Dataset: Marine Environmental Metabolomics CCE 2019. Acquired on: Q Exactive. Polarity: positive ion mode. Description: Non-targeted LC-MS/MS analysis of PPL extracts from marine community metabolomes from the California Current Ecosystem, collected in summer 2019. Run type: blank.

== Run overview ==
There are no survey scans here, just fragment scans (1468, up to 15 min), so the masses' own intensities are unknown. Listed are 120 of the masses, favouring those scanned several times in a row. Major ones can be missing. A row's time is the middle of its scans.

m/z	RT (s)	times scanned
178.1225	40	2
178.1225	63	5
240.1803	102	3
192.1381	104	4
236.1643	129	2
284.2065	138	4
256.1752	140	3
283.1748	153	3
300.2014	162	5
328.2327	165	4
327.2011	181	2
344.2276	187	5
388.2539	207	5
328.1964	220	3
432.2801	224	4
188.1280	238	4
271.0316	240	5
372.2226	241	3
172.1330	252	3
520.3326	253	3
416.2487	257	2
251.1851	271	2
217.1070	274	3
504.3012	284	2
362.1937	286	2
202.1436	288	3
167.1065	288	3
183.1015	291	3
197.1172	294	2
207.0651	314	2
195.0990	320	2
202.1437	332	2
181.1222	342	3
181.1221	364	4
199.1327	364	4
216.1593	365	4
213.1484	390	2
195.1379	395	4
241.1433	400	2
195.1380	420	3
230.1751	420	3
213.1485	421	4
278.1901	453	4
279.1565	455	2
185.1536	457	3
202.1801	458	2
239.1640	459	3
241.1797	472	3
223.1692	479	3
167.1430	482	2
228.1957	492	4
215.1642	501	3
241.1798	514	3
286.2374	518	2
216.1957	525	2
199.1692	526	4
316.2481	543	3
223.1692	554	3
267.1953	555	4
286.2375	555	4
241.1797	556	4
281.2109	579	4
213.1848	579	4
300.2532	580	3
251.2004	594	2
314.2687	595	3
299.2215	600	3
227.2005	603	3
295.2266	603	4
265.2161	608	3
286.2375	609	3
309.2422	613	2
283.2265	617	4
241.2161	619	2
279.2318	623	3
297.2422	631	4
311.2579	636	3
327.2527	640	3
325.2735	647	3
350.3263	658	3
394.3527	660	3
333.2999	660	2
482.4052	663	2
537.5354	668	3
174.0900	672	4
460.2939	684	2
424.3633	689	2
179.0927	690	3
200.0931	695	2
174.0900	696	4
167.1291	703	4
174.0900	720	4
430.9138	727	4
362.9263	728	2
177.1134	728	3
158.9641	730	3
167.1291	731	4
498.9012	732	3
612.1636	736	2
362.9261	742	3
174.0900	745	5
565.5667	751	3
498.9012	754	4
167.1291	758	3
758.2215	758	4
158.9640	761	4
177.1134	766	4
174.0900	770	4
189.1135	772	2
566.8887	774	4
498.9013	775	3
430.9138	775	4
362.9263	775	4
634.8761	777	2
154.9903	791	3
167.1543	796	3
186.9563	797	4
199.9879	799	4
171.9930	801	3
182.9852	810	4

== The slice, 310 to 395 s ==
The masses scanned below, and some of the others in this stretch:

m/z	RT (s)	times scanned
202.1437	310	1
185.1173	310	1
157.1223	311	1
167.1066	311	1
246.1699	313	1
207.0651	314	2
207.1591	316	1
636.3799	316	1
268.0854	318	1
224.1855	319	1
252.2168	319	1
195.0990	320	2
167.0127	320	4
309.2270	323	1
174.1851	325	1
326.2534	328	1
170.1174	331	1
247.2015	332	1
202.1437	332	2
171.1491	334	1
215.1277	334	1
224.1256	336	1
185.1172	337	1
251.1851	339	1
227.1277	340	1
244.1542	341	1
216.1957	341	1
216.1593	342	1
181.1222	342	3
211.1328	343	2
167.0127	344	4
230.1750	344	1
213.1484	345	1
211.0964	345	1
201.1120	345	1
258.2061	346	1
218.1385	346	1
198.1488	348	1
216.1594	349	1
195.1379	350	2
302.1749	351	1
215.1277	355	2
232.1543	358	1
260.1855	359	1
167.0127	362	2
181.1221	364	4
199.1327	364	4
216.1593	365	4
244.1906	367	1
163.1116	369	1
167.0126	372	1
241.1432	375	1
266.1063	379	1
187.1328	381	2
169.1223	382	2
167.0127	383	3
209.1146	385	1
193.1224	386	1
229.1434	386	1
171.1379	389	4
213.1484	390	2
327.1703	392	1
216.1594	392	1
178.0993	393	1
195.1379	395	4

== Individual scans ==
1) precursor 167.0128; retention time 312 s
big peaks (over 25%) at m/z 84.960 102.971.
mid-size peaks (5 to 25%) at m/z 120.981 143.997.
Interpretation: Reads as inorganic or metal-containing ion.

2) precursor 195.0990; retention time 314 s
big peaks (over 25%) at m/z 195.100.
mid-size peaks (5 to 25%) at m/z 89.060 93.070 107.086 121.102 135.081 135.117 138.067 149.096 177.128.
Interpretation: Tentative composition C9H16NaO3+. This spectrum alone may not be enough to confirm it.
Annotated peaks:
  89.060 C4H9O2+
  93.070 C7H9+
  107.086 C8H11+
  121.102 C9H13+
  135.081 C9H11O+
  195.100 precursor

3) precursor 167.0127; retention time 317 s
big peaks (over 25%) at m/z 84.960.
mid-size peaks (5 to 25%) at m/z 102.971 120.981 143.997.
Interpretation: Reads as inorganic or metal-containing ion.

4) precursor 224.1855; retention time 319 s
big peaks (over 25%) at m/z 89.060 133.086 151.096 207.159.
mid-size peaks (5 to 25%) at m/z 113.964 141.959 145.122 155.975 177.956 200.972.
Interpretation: Triethylene glycol monobutyl ether, CCCCOCCOCCOCCO; C10H22O4, [M+NH4]+. No standard was run.
Annotated peaks:
  89.060 C4H9O2+ from *CCOCCO
  145.122 C8H17O2+ from *CCOCCOCCCC
  151.096 C6H15O4+ from *OCCOCCOCCO
  207.159 C10H23O4+
Ranked candidates for C10H22O4 [M+NH4]+:
  Triethylene glycol monobutyl ether, CCCCOCCOCCOCCO 0.98
  none of these 0.02

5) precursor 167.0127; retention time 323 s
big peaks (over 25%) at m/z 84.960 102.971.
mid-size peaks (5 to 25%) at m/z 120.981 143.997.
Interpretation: Reads as inorganic or metal-containing ion.

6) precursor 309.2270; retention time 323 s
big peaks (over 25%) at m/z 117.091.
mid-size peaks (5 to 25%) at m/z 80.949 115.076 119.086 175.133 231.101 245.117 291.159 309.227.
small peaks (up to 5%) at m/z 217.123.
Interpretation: Likely formula C15H32O6 ([M+H]+, ion C15H33O6+). Class: Organooxygen compounds.
Annotated peaks:
  115.076 C6H11O2+
  117.091 C6H13O2+
  119.086 C9H11+
  175.133 C9H19O3+
  309.227 precursor
Ranked candidates for C15H32O6 [M+H]+:
  PPG (5), CC(O)COC(C)COC(C)COC(C)COC(C)CO 0.19
  OCCCOCCCOCCCOCCCOCCCO 0.10
  CC(O)COCC(C)OC(C)COCC(C)OC(C)CO 0.08
  CC(O)COC(C)COCC(C)OCC(C)OCC(C)O 0.05
  CC(O)COCC(C)OCC(C)OCC(C)OCC(C)O (in silico) 0.03
  none of these 0.55

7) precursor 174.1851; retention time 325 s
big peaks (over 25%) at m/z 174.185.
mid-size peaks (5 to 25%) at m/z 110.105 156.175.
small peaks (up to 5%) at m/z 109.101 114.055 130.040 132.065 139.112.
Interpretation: Likely formula C10H23NO ([M+H]+, ion C10H24NO+).

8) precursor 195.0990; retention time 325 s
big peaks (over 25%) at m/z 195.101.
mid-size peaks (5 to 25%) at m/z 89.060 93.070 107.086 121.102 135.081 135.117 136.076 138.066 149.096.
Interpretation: Tentative composition C9H16NaO3+. This ion alone may not settle the call.
Annotated peaks:
  89.060 C4H9O2+
  93.070 C7H9+
  107.086 C8H11+
  121.102 C9H13+
  135.081 C9H11O+
  195.101 precursor

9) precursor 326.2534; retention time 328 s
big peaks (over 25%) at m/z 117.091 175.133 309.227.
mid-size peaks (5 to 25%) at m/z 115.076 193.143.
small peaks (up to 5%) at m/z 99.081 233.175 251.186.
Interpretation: Appears at about the same time as scan 6, and together they fit one molecule, C15H32O6, as [M+H]+ there and [M+NH4]+ here. Tentatively PPG (5), CC(O)COC(C)COC(C)COC(C)COC(C)CO or a related isomer (C15H32O6, [M+NH4]+).
Annotated peaks:
  99.081 C6H11O+
  115.076 C6H11O2+
  117.091 C6H13O2+
  175.133 C9H19O3+
  193.143 C9H21O4+
  233.175 C12H25O4+
  251.186 C12H27O5+
  309.227 C15H33O6+
Ranked candidates for C15H32O6 [M+NH4]+:
  PPG (5), CC(O)COC(C)COC(C)COC(C)COC(C)CO 0.33
  OCCCOCCCOCCCOCCCOCCCO 0.22
  CC(O)COCC(C)OCC(C)OCC(C)OCC(C)O (in silico) 0.06
  CC(O)COC(C)COCC(C)OCC(C)OCC(C)O 0.04
  CC(O)COCC(C)OC(C)COCC(C)OC(C)CO 0.03
  none of these 0.32

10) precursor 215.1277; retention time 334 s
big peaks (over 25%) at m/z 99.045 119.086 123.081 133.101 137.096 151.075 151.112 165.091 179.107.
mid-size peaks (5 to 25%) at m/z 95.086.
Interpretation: Likely formula C11H18O4 ([M+H]+, ion C11H19O4+). This scan alone may not settle the call.
Annotated peaks:
  95.086 C7H11+
  99.045 C5H7O2+
  119.086 C9H11+
  123.081 C8H11O+
  133.101 C10H13+
  137.096 C9H13O+
  151.075 C9H11O2+
  151.112 C10H15O+
  165.091 C10H13O2+
  179.107 C11H15O2+

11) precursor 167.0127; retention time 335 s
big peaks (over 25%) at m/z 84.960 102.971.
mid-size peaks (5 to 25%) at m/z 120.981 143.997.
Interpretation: Reads as inorganic or metal-containing ion.

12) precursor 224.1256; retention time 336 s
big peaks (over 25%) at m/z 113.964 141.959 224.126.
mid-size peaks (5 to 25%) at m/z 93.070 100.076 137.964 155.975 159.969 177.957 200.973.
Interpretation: Composition C10H19NNaO3+; not identified further. This ion alone may not settle the call. Much of the strong signal is not assigned to this ion.

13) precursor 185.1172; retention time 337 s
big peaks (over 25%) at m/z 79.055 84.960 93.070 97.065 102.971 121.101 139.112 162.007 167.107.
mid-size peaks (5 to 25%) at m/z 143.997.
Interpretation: Likely formula C10H16O3 ([M+H]+, ion C10H17O3+).
Annotated peaks:
  79.055 C6H7+
  93.070 C7H9+
  97.065 C6H9O+
  121.101 C9H13+
  139.112 C9H15O+
  167.107 C10H15O2+

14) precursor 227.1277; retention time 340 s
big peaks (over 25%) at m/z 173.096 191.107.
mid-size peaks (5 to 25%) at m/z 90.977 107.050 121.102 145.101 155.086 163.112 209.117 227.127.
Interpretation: Composition C12H19O4+; not identified further.
Annotated peaks:
  107.050 C7H7O+
  121.102 C9H13+
  145.101 C11H13+
  155.086 C12H11+
  163.112 C11H15O+
  173.096 C12H13O+
  191.107 C12H15O2+
  209.117 C12H17O3+
  227.127 precursor

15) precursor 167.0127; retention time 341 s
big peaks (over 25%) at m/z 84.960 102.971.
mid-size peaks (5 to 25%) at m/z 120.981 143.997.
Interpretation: Reads as inorganic or metal-containing ion.

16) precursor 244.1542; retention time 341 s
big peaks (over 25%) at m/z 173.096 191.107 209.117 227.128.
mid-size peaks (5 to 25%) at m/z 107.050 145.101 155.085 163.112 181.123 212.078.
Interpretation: Likely formula C12H18O4 ([M+NH4]+, ion C12H22NO4+).
Annotated peaks:
  107.050 C7H7O+
  145.101 C11H13+
  155.085 C12H11+
  163.112 C11H15O+
  173.096 C12H13O+
  181.123 C11H17O2+
  191.107 C12H15O2+
  209.117 C12H17O3+
  227.128 C12H19O4+

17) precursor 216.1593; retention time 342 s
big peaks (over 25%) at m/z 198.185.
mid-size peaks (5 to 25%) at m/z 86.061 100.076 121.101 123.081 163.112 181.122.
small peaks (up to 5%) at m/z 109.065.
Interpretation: Likely formula C11H18O3 ([M+NH4]+, ion C11H22NO3+). Much of the strong signal is not assigned to this ion.

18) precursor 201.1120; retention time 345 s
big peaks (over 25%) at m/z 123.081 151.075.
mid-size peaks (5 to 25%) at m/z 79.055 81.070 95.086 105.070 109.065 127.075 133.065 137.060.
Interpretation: Composition C10H17O4+; not identified further.
Annotated peaks:
  79.055 C6H7+
  81.070 C6H9+
  95.086 C7H11+
  105.070 C8H9+
  109.065 C7H9O+
  123.081 C8H11O+
  127.075 C7H11O2+
  133.065 C9H9O+
  137.060 C8H9O2+
  151.075 C9H11O2+

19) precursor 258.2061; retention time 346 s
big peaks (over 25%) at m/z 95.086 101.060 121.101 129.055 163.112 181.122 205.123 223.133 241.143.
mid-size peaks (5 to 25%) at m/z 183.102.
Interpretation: Tentative composition C14H28NO3+.
Annotated peaks:
  95.086 C7H11+
  101.060 C5H9O2+
  121.101 C9H13+
  129.055 C6H9O3+
  163.112 C11H15O+
  181.122 C11H17O2+

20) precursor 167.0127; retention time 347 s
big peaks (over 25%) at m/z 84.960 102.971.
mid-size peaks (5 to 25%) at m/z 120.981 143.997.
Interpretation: Reads as inorganic or metal-containing ion.

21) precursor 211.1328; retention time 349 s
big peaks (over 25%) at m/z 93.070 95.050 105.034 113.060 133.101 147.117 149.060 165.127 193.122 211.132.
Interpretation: Likely formula C12H18O3 ([M+H]+, ion C12H19O3+).
Annotated peaks:
  93.070 C7H9+
  95.050 C6H7O+
  105.034 C7H5O+
  113.060 C6H9O2+
  133.101 C10H13+
  147.117 C11H15+
  149.060 C9H9O2+
  165.127 C11H17O+
  193.122 C12H17O2+
  211.132 precursor

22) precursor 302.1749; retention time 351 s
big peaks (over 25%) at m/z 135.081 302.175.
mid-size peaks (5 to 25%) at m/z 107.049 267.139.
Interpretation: Composition C18H24NO3+; not identified further.
Annotated peaks:
  107.049 C7H7O+
  135.081 C9H11O+
  267.139 C18H19O2+
  302.175 precursor

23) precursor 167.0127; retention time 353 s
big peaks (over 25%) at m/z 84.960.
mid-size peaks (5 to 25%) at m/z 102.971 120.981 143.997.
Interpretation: Reads as inorganic or metal-containing ion.

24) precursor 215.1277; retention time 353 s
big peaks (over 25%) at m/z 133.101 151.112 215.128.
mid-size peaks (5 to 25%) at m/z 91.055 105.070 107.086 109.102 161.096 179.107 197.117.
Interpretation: A weak lead: FA 11:2;O2, C11H18O4, [M+H]+.
Annotated peaks:
  91.055 C7H7+
  105.070 C8H9+
  107.086 C8H11+
  109.102 C8H13+
  133.101 C10H13+
  151.112 C10H15O+
  161.096 C11H13O+
  179.107 C11H15O2+
  197.117 C11H17O3+
  215.128 precursor

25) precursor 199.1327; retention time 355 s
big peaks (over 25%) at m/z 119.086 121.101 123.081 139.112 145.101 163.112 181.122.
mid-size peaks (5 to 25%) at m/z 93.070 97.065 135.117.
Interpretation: Composition C11H19O3+; not identified further.
Annotated peaks:
  93.070 C7H9+
  97.065 C6H9O+
  119.086 C9H11+
  121.101 C9H13+
  123.081 C8H11O+
  135.117 C10H15+
  139.112 C9H15O+
  145.101 C11H13+
  163.112 C11H15O+
  181.122 C11H17O2+

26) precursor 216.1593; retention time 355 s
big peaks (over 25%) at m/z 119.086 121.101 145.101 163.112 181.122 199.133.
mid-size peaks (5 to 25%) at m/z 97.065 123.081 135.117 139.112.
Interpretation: Likely formula C11H18O3 ([M+NH4]+, ion C11H22NO3+).
Annotated peaks:
  97.065 C6H9O+
  119.086 C9H11+
  121.101 C9H13+
  123.081 C8H11O+
  135.117 C10H15+
  139.112 C9H15O+
  145.101 C11H13+
  163.112 C11H15O+
  181.122 C11H17O2+
  199.133 C11H19O3+
Ranked candidates for C11H18O3 [M+NH4]+:
  5-(6-oxoheptyl)oxolan-2-one, CC(=O)CCCCCC1CCC(=O)O1 0.30
  undecane-2,5,10-trione, CC(=O)CCCCC(=O)CCC(C)=O 0.12
  CC(=O)CCCCC1OC(=O)CC1C (in silico) 0.04
  none of these 0.54

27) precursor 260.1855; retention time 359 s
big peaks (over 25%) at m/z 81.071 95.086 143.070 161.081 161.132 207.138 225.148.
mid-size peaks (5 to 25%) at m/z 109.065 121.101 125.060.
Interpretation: Likely formula C13H22O4 ([M+NH4]+, ion C13H26NO4+).
Annotated peaks:
  81.071 C6H9+
  95.086 C7H11+
  109.065 C7H9O+
  121.101 C9H13+
  125.060 C7H9O2+
  143.070 C7H11O3+
  161.081 C7H13O4+
  161.132 C12H17+
  207.138 C13H19O2+
  225.148 C13H21O3+

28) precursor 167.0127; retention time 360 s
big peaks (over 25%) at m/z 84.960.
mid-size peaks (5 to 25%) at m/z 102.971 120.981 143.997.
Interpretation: Reads as inorganic or metal-containing ion.

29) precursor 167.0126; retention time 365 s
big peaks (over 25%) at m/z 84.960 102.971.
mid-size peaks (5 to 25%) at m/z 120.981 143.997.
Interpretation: Reads as inorganic or metal-containing ion.

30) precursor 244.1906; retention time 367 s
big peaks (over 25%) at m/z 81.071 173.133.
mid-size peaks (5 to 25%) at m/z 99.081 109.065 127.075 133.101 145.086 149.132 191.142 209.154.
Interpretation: Likely formula C13H22O3 ([M+NH4]+, ion C13H26NO3+).
Annotated peaks:
  81.071 C6H9+
  99.081 C6H11O+
  109.065 C7H9O+
  127.075 C7H11O2+
  133.101 C10H13+
  145.086 C7H13O3+
  149.132 C11H17+
  173.133 C13H17+
  209.154 C13H21O2+

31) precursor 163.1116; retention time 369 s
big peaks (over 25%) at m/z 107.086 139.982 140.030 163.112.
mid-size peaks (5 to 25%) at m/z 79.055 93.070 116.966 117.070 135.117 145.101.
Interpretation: This mass peaks at the same time as that of scan 26, and the two masses fit one molecule, C11H18O3, as [M+NH4]+ there and [M+H-2H2O]+ here. That would make the ion C11H15O+.
Annotated peaks:
  79.055 C6H7+
  93.070 C7H9+
  107.086 C8H11+
  117.070 C9H9+
  135.117 C10H15+
  145.101 C11H13+
  163.112 precursor

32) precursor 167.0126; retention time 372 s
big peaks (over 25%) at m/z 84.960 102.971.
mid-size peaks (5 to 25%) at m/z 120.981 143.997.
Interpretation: Reads as inorganic or metal-containing ion.

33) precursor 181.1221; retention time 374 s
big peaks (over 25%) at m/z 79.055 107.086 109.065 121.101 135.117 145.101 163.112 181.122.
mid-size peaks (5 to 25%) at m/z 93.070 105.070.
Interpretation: This mass peaks at the same time as that of scan 26, and together they fit one molecule, C11H18O3, as [M+NH4]+ there and [M+H-H2O]+ here. Without that clue: Level 3: C11H16O2 | [M+H]+ | Dihydroactinidiolide or isomer | CC1(C)CCCC2(C)OC(=O)C=C12.
Annotated peaks:
  79.055 C6H7+
  93.070 C7H9+
  105.070 C8H9+
  107.086 C8H11+
  121.101 C9H13+
  135.117 C10H15+
  145.101 C11H13+
  163.112 C11H15O+
  181.122 precursor

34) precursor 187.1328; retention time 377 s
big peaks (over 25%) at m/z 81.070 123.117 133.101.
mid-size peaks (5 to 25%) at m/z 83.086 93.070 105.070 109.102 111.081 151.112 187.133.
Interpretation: Likely formula C10H18O3 ([M+H]+, ion C10H19O3+).
Annotated peaks:
  81.070 C6H9+
  83.086 C6H11+
  93.070 C7H9+
  105.070 C8H9+
  109.102 C8H13+
  111.081 C7H11O+
  123.117 C9H15+
  133.101 C10H13+
  151.112 C10H15O+
  187.133 precursor

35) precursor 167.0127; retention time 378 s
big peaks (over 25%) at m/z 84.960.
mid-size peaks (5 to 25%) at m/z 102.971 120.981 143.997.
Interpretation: Reads as inorganic or metal-containing ion.

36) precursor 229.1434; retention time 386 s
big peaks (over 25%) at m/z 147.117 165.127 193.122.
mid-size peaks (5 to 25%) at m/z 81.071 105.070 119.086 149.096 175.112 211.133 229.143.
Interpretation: A weak lead: FA 12:2;O2, C12H20O4, [M+H]+.
Annotated peaks:
  81.071 C6H9+
  105.070 C8H9+
  119.086 C9H11+
  147.117 C11H15+
  149.096 C10H13O+
  165.127 C11H17O+
  175.112 C12H15O+
  193.122 C12H17O2+
  211.133 C12H19O3+
  229.143 precursor

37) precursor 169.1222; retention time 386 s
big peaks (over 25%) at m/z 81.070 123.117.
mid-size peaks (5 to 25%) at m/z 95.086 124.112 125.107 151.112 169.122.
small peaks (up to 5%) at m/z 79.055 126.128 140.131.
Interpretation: Elutes with scan 34, and the two masses fit one molecule, C10H18O3, as [M+H]+ there and [M+H-H2O]+ here. The ion is then C10H17O2+.
Annotated peaks:
  79.055 C6H7+
  81.070 C6H9+
  95.086 C7H11+
  123.117 C9H15+
  151.112 C10H15O+
  169.122 precursor
Ranked candidates for C10H16O2 [M+H]+:
  Chrysanthemic acid, CC(C)=CC1C(C(=O)O)C1(C)C 0.05
  CC1COC(=O)C2C(C)CCC12 0.05
  none of these 0.90

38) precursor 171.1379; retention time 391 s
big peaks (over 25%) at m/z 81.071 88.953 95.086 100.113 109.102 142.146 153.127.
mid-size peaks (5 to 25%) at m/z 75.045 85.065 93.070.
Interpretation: Likely formula C10H18O2 ([M+H]+, ion C10H19O2+).
Annotated peaks:
  75.045 C3H7O2+
  81.071 C6H9+
  85.065 C5H9O+
  93.070 C7H9+
  95.086 C7H11+
  109.102 C8H13+
  153.127 C10H17O+
Ranked candidates for C10H18O2 [M+H]+:
  3-propan-2-ylheptane-2,6-dione, CC(=O)CCC(C(C)=O)C(C)C 0.17
  delta-Decalactone, CCCCCC1CCCC(=O)O1 0.08
  decane-2,9-dione, CC(=O)CCCCCCC(C)=O 0.04
  none of these 0.71

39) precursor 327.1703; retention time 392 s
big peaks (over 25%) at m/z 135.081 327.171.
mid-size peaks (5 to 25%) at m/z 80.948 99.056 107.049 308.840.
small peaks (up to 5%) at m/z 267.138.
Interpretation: Likely formula C19H22N2O3 ([M+H]+, ion C19H23N2O3+).
Annotated peaks:
  99.056 C4H7N2O+
  107.049 C7H7O+
  135.081 C9H11O+
  327.171 precursor
Ranked candidates for C19H22N2O3 [M+H]+:
  CC(C)(c1ccc(O)cc1)c1ccc(OCC2CN=C(N)O2)cc1 (in silico) 0.20
  none of these 0.80

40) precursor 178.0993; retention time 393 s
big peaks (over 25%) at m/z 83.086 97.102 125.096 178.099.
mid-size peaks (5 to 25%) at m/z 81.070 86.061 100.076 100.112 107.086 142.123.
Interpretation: [M+H]+ of C8H16ClNO; best candidate, uncertain: 8-chlorooctanamide, NC(=O)CCCCCCCCl.
Annotated peaks:
  81.070 C6H9+
  83.086 C6H11+
  86.061 C4H8NO+
  97.102 C7H13+
  100.076 C5H10NO+
  100.112 C6H14N+
  142.123 C8H16NO+
  178.099 precursor
Ranked candidates for C8H16ClNO [M+H]+:
  8-chlorooctanamide, NC(=O)CCCCCCCCl 0.64
  none of these 0.36

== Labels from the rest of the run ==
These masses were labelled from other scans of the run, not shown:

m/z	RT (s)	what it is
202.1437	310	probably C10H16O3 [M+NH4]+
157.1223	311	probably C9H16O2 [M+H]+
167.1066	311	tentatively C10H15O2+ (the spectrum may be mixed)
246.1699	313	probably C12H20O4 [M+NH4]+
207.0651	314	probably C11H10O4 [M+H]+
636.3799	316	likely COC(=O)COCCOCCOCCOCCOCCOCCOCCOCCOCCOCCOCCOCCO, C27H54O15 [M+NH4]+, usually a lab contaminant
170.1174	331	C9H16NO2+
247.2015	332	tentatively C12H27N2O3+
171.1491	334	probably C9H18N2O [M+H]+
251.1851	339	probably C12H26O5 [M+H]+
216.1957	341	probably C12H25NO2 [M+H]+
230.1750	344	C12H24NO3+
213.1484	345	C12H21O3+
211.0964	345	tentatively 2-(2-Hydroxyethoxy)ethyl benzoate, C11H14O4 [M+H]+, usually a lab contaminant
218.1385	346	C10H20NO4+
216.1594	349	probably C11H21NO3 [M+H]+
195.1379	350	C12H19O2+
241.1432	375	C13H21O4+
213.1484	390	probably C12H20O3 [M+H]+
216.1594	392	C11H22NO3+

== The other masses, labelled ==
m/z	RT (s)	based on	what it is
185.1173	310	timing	probably [M+H]+ of the molecule that gives 202.1437 (C10H16O3)
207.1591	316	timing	probably [M+H]+ of the molecule that gives 224.1855 (Triethylene glycol monobutyl ether), usually a lab contaminant
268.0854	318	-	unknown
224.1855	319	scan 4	Triethylene glycol monobutyl ether, C10H22O4 [M+NH4]+, usually a lab contaminant
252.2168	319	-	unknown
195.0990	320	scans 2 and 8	tentatively C9H16NaO3+
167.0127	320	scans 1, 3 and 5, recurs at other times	probably an inorganic or metal-containing ion (perhaps background, or a peak's tail)
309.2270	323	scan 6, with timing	probably [M+H]+ of the molecule that gives 326.2534 (tentatively PPG (5) or an isomer), usually a lab contaminant
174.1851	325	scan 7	probably C10H23NO [M+H]+
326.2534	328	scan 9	tentatively PPG (5) or an isomer, C15H32O6 [M+NH4]+, usually a lab contaminant
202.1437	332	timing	probably [M+NH4]+ of the molecule that gives 185.1172 (C10H16O3)
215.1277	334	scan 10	probably C11H18O4 [M+H]+
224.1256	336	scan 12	probably C10H19NNaO3+ (the spectrum may be mixed)
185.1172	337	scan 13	probably C10H16O3 [M+H]+
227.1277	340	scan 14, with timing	probably [M+H]+ of the molecule that gives 244.1542 (C12H18O4)
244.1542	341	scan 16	probably C12H18O4 [M+NH4]+
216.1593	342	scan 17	probably C11H18O3 [M+NH4]+ (the spectrum may be mixed)
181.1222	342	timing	probably [M+H-H2O]+ of the molecule that gives 216.1593 (C11H18O3)
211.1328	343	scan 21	probably C12H18O3 [M+H]+
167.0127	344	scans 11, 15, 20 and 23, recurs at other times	probably an inorganic or metal-containing ion (perhaps background, or a peak's tail)
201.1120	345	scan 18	C10H17O4+
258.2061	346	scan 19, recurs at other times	tentatively C14H28NO3+ (perhaps background, or a peak's tail)
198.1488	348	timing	probably [M+H-H2O]+ of the molecule that gives 216.1594 (C11H21NO3)
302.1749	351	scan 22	C18H24NO3+
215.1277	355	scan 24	tentatively FA 11:2;O2, C11H18O4 [M+H]+
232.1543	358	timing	probably [M+NH4]+ of the molecule that gives 215.1277 (tentatively FA 11:2;O2)
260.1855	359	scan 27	probably C13H22O4 [M+NH4]+
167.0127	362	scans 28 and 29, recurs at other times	probably an inorganic or metal-containing ion (perhaps background, or a peak's tail)
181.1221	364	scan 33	tentatively Dihydroactinidiolide or an isomer, C11H16O2 [M+H]+
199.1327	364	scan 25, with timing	probably [M+H]+ of the molecule that gives 216.1593 (C11H18O3)
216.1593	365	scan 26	probably C11H18O3 [M+NH4]+
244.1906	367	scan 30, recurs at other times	probably C13H22O3 [M+NH4]+ (perhaps background, or a peak's tail)
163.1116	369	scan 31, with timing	probably [M+H-H2O]+ of the molecule that gives 181.1221 (tentatively Dihydroactinidiolide or an isomer)
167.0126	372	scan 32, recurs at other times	probably an inorganic or metal-containing ion (perhaps background, or a peak's tail)
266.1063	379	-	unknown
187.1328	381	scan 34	probably C10H18O3 [M+H]+
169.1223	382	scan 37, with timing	probably [M+H-H2O]+ of the molecule that gives 187.1328 (C10H18O3)
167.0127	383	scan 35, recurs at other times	probably an inorganic or metal-containing ion (perhaps background, or a peak's tail)
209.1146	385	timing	probably [M+Na]+ of the molecule that gives 187.1328 (C10H18O3)
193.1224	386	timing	probably [M+H-2H2O]+ of the molecule that gives 229.1434 (tentatively FA 12:2;O2)
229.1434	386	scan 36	tentatively FA 12:2;O2, C12H20O4 [M+H]+
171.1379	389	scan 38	probably C10H18O2 [M+H]+
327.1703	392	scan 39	probably C19H22N2O3 [M+H]+
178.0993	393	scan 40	tentatively 8-chlorooctanamide, C8H16ClNO [M+H]+
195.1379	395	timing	probably [M+H-H2O]+ of the molecule that gives 213.1484 (C12H20O3)

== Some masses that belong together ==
- At 310 s, 2 masses probably come from one molecule, C10H16O3: 202.1437 [M+NH4]+ and 185.1173 [M+H]+.
- At 319 s, 2 masses probably come from one molecule, Triethylene glycol monobutyl ether (C10H22O4), usually a lab contaminant: 224.1855 [M+NH4]+ and 207.1591 [M+H]+.
- At 328 s, 2 masses probably come from one molecule, tentatively PPG (5) or an isomer (C15H32O6), usually a lab contaminant: 326.2534 [M+NH4]+ and 309.2270 [M+H]+.
- At 337 s, 2 masses probably come from one molecule, C10H16O3: 185.1172 [M+H]+ and 202.1437 [M+NH4]+.
- At 341 s, 2 masses probably come from one molecule, C12H18O4: 244.1542 [M+NH4]+ and 227.1277 [M+H]+.
- At 342 s, 2 masses probably come from one molecule, C11H18O3: 216.1593 [M+NH4]+ and 181.1222 [M+H-H2O]+.
- At 349 s, 2 masses probably come from one molecule, C11H21NO3: 216.1594 [M+H]+ and 198.1488 [M+H-H2O]+.
- At 355 s, 2 masses probably come from one molecule, tentatively FA 11:2;O2 (C11H18O4): 215.1277 [M+H]+ and 232.1543 [M+NH4]+.
- At 364 s, 2 masses probably come from one molecule, tentatively Dihydroactinidiolide or an isomer (C11H16O2): 181.1221 [M+H]+ and 163.1116 [M+H-H2O]+.
- At 365 s, 2 masses probably come from one molecule, C11H18O3: 216.1593 [M+NH4]+ and 199.1327 [M+H]+.
- At 381 s, 3 masses probably come from one molecule, C10H18O3: 187.1328 [M+H]+, 209.1146 [M+Na]+ and 169.1223 [M+H-H2O]+.
- At 386 s, 2 masses probably come from one molecule, tentatively FA 12:2;O2 (C12H20O4): 229.1434 [M+H]+ and 193.1224 [M+H-2H2O]+.
- At 390 s, 2 masses probably come from one molecule, C12H20O3: 213.1484 [M+H]+ and 195.1379 [M+H-H2O]+.